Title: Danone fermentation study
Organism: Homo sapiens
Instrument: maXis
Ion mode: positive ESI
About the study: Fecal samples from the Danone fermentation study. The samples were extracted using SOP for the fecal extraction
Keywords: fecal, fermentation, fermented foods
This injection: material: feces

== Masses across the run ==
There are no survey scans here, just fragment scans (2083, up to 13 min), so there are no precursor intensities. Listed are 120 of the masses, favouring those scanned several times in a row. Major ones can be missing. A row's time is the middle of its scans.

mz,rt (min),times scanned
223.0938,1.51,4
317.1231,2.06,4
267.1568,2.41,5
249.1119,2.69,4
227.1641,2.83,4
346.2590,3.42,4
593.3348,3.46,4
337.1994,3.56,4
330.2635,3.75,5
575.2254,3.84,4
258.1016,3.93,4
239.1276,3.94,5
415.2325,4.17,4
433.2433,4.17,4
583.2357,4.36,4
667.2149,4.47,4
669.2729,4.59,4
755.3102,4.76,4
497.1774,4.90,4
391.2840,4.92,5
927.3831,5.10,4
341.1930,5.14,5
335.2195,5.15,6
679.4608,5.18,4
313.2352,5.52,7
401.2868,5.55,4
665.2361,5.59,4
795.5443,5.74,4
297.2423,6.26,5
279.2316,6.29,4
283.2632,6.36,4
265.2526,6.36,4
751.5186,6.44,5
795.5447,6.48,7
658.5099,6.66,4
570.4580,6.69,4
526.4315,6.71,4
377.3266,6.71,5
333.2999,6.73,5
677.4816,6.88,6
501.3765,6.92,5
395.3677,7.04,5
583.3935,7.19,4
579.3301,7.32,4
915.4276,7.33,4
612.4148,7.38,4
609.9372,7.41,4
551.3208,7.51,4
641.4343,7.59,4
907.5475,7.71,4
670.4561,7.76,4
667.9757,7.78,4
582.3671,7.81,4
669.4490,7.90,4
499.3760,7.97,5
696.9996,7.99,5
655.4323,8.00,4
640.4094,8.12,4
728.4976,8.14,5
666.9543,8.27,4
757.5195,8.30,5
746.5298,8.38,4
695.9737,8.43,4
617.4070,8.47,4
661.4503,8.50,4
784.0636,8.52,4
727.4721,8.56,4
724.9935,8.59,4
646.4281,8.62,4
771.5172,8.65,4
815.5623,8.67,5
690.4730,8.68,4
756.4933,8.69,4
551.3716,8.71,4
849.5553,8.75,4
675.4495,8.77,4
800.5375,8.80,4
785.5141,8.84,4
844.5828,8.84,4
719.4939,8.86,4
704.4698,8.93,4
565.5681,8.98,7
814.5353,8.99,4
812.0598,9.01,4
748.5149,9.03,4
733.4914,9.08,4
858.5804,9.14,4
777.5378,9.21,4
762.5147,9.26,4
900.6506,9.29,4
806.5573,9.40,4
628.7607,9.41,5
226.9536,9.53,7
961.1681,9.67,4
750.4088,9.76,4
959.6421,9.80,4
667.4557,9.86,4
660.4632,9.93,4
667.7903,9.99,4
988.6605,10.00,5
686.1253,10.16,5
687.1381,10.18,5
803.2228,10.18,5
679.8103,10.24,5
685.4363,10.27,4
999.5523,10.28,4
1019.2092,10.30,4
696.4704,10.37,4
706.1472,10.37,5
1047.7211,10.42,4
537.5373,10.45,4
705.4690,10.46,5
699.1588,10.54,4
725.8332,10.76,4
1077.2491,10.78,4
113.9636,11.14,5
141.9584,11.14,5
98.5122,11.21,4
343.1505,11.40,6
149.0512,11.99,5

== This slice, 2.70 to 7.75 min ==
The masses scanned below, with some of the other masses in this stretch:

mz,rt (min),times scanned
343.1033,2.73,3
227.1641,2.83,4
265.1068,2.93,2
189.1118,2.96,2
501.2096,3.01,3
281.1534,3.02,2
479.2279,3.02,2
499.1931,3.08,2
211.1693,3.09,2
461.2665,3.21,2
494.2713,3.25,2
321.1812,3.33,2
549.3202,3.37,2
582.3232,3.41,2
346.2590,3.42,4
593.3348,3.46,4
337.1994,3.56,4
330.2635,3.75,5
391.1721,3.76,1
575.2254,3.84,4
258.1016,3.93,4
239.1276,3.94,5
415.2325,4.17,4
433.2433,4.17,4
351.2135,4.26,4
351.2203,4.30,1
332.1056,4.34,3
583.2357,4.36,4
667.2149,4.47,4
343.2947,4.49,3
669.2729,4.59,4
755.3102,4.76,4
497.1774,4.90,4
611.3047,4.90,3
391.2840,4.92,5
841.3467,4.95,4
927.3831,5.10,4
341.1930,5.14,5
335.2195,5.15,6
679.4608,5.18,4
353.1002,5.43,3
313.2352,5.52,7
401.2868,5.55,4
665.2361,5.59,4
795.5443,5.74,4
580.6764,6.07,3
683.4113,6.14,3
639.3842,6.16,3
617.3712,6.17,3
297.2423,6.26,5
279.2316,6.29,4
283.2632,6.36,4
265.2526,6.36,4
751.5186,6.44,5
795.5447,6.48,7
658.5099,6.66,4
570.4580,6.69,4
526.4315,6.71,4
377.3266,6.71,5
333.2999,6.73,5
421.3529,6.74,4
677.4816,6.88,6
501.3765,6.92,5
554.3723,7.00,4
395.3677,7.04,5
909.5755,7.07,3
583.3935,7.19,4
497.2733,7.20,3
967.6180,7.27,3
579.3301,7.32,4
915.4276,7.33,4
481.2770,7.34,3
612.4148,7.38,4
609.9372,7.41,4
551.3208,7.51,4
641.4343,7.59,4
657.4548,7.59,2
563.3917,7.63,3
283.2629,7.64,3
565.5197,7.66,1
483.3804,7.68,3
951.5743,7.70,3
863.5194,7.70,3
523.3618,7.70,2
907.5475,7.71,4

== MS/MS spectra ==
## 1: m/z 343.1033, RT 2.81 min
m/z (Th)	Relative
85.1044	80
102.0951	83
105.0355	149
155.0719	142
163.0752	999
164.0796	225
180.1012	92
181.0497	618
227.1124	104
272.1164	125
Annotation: Ion formula probably C16H15N4O5+.
Annotated peaks: m/z 155.0719 C11H9N+• | m/z 163.0752 C10H11O2+
Structure candidates for C16H14N4O5 [M+H]+, most likely first: O=C1CCc2cc(NCc3ccc(C(=O)O)cc3[N+](=O)[O-])cnc2N1, p=0.18 | none of these, p=0.82

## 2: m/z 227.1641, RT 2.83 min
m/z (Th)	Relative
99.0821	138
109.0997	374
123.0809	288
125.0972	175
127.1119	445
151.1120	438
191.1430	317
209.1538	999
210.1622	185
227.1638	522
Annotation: Ion C13H23O3+, likely [M+H]+ of C13H22O3; structure open.
Annotated peaks: m/z 123.0809 C8H11O+ | m/z 127.1119 C8H15O+ | m/z 151.1120 C10H15O+ loss of C3H8O2 | m/z 191.1430 C13H19O+ loss of 2 H2O | m/z 209.1538 C13H21O2+ loss of H2O | m/z 227.1638 C13H23O3+ precursor
Structure candidates for C13H22O3 [M+H]+, most likely first: 6,6-dimethyl-2,5,10-undecanetrione, CC(=O)CCCC(C)(C)C(=O)CCC(C)=O, p=0.19 | none of these, p=0.81

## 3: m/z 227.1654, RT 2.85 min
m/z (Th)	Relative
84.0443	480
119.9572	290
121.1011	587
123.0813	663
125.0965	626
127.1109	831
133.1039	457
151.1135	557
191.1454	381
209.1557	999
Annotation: The ion is C13H23O3+. A better scan would help confirm this.

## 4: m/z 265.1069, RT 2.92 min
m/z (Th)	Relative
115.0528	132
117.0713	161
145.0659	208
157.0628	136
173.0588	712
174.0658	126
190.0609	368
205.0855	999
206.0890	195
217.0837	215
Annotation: The ion is C14H17O5+. A better scan would help confirm this.

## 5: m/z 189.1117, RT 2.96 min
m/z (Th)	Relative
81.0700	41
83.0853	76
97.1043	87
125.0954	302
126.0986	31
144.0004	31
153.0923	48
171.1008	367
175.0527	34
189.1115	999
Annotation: Ion C9H17O4+, likely [M+H]+ of C9H16O4; structure open. A better scan would help confirm this.
Annotated peaks: m/z 81.0700 C6H9+ | m/z 83.0853 C6H11+ | m/z 125.0954 C8H13O+ loss of CH2O2 + H2O | m/z 171.1008 C9H15O3+ loss of H2O | m/z 189.1115 C9H17O4+ precursor

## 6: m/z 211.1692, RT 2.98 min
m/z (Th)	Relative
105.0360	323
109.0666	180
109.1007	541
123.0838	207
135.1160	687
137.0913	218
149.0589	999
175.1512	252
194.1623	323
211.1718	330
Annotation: The ion is C13H23O2+. May be an in-source fragment.

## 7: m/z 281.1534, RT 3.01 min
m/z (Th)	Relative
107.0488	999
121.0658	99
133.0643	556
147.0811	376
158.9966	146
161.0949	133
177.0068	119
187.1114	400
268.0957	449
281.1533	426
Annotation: Ion formula probably C19H21O2+.
Annotated peaks: m/z 107.0488 C7H7O+ | m/z 133.0643 C9H9O+ | m/z 147.0811 C10H11O+ | m/z 161.0949 C11H13O+ | m/z 187.1114 C13H15O+ loss of C6H6O | m/z 281.1533 C19H21O2+ precursor
Structure candidates, most likely first: 4-[7-(4-hydroxyphenyl)hepta-1,6-dienyl]phenol, Oc1ccc(C=CCCCC=Cc2ccc(O)cc2)cc1 as [M+H]+, p=0.19 | 1,7-bis(4-hydroxyphenyl)-(6E)-6-hepten-3-ol, Oc1ccc(C=CCCC(O)CCc2ccc(O)cc2)cc1 as [M+H-H2O]+, p=0.11 | none of these, p=0.70

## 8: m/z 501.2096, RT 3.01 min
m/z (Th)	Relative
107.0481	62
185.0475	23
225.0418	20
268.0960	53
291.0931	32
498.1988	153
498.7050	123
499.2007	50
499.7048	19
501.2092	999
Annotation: Ion formula probably C25H34NaO9+. A better scan would help confirm this.

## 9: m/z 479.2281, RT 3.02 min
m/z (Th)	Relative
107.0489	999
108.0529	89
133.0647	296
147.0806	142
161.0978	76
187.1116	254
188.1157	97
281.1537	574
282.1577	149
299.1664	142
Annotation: Tentatively OCC1OC(OC(CCc2ccc(O)cc2)CC(O)CCc2ccc(O)cc2)C(O)C(O)C1O or a related isomer (C25H34O9, [M+H]+).
Annotated peaks: m/z 107.0489 C7H7O+ | m/z 133.0647 C9H9O+ | m/z 147.0806 C10H11O+ | m/z 187.1116 C13H15O+ | m/z 281.1537 C19H21O2+
Structure candidates for C25H34O9 [M+H]+, most likely first: OCC1OC(OC(CCc2ccc(O)cc2)CC(O)CCc2ccc(O)cc2)C(O)C(O)C1O, p=0.32 | OCC1OC(OC(CCc2ccc(O)cc2)C(O)CCCc2ccc(O)cc2)C(O)C(O)C1O, p=0.04 | none of these, p=0.64

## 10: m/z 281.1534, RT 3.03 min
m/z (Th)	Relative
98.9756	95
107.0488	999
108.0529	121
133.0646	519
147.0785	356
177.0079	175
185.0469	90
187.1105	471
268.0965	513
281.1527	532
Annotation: Ion formula probably C19H21O2+.
Annotated peaks: m/z 107.0488 C7H7O+ | m/z 133.0646 C9H9O+ | m/z 187.1105 C13H15O+ loss of C6H6O | m/z 281.1527 C19H21O2+ precursor
Structure candidates, most likely first: 4-[7-(4-hydroxyphenyl)hepta-1,6-dienyl]phenol, Oc1ccc(C=CCCCC=Cc2ccc(O)cc2)cc1 as [M+H]+, p=0.19 | 1,7-bis(4-hydroxyphenyl)-(6E)-6-hepten-3-ol, Oc1ccc(C=CCCC(O)CCc2ccc(O)cc2)cc1 as [M+H-H2O]+, p=0.11 | none of these, p=0.70

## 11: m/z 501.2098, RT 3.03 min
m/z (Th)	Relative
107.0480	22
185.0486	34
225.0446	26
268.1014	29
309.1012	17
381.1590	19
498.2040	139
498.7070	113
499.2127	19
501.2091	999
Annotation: Elutes with scan 9, and together they fit one molecule, C25H34O9, as [M+H]+ there and [M+Na]+ here. The ion is then C25H34NaO9+.

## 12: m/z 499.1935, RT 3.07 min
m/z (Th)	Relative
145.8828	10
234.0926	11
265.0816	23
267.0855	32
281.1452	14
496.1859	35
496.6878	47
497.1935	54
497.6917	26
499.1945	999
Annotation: Ion formula probably C25H32NaO9+. This ion alone may not settle the call.

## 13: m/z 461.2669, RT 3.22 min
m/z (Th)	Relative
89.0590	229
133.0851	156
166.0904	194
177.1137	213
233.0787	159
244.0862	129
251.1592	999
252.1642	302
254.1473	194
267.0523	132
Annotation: Ion formula probably C25H37N2O6+. A better scan would help confirm this.
Annotated peaks: m/z 251.1592 C10H23N2O5+

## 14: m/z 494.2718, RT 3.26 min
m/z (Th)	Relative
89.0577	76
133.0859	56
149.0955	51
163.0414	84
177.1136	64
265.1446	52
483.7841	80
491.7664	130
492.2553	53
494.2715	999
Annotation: Ion formula probably C24H41NNaO8+. This ion alone may not settle the call.

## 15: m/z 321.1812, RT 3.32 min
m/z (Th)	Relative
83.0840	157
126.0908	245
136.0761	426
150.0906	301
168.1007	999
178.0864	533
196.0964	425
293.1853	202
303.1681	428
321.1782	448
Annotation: Ion C17H25N2O4+, likely [M+H]+ of C17H24N2O4; structure open.
Annotated peaks: m/z 126.0908 C7H12NO+ | m/z 136.0761 C8H10NO+ | m/z 150.0906 C9H12NO+ | m/z 168.1007 C9H14NO2+ | m/z 178.0864 C10H12NO2+ | m/z 196.0964 C10H14NO3+ | m/z 293.1853 C16H25N2O3+ loss of CO | m/z 303.1681 C17H23N2O3+ loss of H2O | m/z 321.1782 C17H25N2O4+ precursor

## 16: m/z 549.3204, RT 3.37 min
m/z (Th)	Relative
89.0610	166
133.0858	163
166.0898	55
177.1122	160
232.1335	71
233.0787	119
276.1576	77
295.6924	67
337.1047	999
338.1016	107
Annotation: Small ions: 133.0858 C6H13O3+. Often a marker: 133.0858 (polyethylene glycol unit); isomers are possible. Tentative formulas, best first: C26H49N2O8S+, score 0.08. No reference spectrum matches.

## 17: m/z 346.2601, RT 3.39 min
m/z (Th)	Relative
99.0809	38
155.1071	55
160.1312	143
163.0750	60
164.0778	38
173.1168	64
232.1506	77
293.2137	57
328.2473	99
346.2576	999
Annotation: Ion formula probably C18H36NO5+. A better scan would help confirm this.

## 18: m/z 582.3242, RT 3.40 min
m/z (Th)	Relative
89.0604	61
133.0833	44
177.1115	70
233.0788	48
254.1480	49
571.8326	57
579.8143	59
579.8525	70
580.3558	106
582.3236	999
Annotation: Ion formula probably C28H49NNaO10+. This ion alone may not settle the call.

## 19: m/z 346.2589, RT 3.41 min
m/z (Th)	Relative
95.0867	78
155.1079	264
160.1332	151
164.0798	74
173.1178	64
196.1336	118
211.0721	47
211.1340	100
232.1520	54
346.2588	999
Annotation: Ion formula probably C18H36NO5+. A better scan would help confirm this.

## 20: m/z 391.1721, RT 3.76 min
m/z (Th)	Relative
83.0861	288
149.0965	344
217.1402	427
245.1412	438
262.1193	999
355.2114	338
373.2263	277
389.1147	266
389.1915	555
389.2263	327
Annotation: Small ions: 149.0965 C10H13O+, 83.0861 C6H11+. No confident formula. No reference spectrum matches.

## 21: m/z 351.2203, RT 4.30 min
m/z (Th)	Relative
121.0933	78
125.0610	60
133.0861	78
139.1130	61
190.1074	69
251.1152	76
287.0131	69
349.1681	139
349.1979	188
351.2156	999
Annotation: Small ions: 133.0861 C6H13O3+. Often a marker: 133.0861 (polyethylene glycol unit); isomers are possible. No confident formula. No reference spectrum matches.

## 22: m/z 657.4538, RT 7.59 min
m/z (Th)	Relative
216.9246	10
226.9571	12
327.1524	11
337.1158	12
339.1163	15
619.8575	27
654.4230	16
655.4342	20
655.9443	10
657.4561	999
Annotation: Ion formula probably C34H66NaO10+. This ion alone may not settle the call.

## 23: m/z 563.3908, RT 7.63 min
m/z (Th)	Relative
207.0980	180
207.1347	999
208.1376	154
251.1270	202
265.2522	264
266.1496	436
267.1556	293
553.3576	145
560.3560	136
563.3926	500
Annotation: No confident formula. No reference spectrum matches.

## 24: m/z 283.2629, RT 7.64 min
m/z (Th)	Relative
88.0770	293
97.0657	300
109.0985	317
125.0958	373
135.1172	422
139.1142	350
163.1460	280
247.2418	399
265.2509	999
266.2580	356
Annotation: The ion is C18H35O2+. A better scan would help confirm this.

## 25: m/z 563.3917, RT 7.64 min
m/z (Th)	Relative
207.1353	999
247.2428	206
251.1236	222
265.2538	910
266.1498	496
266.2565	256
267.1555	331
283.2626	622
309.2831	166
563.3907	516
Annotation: No confident formula. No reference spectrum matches.

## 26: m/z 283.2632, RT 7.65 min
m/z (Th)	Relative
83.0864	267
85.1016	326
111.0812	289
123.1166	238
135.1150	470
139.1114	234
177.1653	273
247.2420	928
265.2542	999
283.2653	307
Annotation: The ion is C18H35O2+. A better scan would help confirm this.

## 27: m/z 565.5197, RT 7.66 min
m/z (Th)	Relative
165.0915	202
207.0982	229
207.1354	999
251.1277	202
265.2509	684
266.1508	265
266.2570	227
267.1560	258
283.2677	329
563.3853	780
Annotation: Ion formula probably C36H69O4+.

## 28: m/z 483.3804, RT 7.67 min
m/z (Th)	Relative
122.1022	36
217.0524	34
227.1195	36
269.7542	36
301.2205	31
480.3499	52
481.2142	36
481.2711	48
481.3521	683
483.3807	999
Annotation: Ion formula probably C30H52NaO3+. A better scan would help confirm this.

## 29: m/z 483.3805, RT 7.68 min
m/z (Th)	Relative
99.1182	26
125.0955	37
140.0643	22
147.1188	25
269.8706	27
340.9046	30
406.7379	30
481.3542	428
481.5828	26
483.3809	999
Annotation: Ion formula probably C30H52NaO3+. A better scan would help confirm this.

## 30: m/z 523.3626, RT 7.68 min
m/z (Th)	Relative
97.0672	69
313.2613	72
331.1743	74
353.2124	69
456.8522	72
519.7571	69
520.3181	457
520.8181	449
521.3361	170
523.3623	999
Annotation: Ion formula probably C30H51O7+. A better scan would help confirm this.

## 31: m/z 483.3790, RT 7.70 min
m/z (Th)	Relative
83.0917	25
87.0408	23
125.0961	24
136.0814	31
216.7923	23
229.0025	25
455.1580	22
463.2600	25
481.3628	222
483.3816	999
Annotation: Ion formula probably C30H52NaO3+. A better scan would help confirm this.

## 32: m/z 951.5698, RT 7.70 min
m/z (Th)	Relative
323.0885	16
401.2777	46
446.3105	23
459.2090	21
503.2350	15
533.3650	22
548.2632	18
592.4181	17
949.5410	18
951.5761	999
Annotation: No confident formula. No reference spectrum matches.

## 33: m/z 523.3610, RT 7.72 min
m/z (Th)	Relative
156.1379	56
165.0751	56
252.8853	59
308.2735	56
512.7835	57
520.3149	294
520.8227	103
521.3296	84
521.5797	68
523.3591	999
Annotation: Ion formula probably C30H51O7+. A better scan would help confirm this.

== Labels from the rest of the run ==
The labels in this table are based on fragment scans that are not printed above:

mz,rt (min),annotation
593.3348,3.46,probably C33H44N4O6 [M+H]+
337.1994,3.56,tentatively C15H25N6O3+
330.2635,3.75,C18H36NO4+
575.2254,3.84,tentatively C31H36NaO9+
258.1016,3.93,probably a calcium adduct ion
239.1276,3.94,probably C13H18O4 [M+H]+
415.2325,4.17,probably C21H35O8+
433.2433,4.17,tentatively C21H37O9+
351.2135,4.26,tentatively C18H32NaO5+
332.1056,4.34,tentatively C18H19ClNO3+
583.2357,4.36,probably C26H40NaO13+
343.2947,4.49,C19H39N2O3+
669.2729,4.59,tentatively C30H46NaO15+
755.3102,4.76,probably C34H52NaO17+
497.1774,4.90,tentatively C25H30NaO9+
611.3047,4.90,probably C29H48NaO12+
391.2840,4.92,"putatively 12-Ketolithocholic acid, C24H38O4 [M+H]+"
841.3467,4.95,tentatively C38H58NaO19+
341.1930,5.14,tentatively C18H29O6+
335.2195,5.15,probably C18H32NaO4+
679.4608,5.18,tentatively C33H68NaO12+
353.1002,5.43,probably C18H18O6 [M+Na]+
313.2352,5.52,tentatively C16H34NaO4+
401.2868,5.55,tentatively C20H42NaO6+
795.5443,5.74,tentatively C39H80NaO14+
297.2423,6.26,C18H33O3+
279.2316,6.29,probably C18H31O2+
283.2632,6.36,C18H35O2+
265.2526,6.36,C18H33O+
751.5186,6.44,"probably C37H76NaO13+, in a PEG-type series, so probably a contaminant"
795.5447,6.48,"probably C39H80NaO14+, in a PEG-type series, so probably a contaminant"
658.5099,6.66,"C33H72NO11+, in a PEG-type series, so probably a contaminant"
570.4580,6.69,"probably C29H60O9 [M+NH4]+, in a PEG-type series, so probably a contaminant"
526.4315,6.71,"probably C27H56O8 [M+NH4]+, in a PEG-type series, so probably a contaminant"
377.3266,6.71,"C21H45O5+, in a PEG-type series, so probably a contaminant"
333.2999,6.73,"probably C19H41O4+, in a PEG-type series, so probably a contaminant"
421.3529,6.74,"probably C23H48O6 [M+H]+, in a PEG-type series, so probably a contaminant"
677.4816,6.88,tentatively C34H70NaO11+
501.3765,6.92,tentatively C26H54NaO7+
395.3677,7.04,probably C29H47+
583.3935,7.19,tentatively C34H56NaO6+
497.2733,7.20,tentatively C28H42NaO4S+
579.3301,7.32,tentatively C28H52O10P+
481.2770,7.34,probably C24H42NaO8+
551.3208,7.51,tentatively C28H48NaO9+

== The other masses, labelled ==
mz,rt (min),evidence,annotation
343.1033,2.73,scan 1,tentatively C16H15N4O5+
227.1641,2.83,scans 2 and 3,probably C13H22O3 [M+H]+
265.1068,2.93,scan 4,probably C14H17O5+
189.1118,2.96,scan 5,probably C9H16O4 [M+H]+
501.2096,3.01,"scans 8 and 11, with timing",probably [M+Na]+ of the molecule that gives 479.2279 (C25H34O9)
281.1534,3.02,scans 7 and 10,tentatively C19H21O2+
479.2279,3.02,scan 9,"tentatively OCC1OC(OC(CCc2ccc(O)cc2)CC(O)CCc2ccc(O)cc2)C(O)C(O)C1O or an isomer, C25H34O9 [M+H]+"
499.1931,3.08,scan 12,tentatively C25H32NaO9+
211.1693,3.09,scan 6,probably C13H23O2+
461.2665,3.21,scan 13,tentatively C25H37N2O6+
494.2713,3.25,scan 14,"tentatively C24H41NNaO8+, in a PEG-type series, so probably a contaminant"
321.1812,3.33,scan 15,probably C17H24N2O4 [M+H]+
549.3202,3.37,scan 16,unlabelled
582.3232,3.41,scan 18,"tentatively C28H49NNaO10+, in a PEG-type series, so probably a contaminant"
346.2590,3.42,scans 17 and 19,tentatively C18H36NO5+
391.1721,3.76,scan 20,unlabelled
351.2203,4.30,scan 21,unlabelled
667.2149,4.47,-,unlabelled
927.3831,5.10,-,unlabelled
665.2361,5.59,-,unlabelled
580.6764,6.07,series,"likely an ethoxylated polymer, in a series 44.026 Da apart in neutral mass"
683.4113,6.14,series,"likely an ethoxylated polymer, in a series 44.026 Da apart in neutral mass"
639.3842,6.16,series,"likely an ethoxylated polymer, in a series 44.026 Da apart in neutral mass"
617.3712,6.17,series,"likely an ethoxylated polymer, in a series 44.026 Da apart in neutral mass"
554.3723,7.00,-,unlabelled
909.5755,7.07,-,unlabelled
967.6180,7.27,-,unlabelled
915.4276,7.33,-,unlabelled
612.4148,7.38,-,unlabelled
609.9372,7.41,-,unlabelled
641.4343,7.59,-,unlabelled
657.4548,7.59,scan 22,tentatively C34H66NaO10+
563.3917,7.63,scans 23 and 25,unlabelled
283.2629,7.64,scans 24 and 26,probably C18H35O2+
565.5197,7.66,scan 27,tentatively C36H69O4+
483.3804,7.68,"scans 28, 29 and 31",tentatively C30H52NaO3+
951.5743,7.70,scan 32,unlabelled
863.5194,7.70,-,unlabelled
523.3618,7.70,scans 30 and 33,tentatively C30H51O7+
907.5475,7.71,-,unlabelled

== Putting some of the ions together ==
- At 3.02 min, 2 masses probably come from one molecule, tentatively OCC1OC(OC(CCc2ccc(O)cc2)CC(O)CCc2ccc(O)cc2)C(O)C(O)C1O or an isomer (C25H34O9): 479.2279 [M+H]+ and 501.2096 [M+Na]+.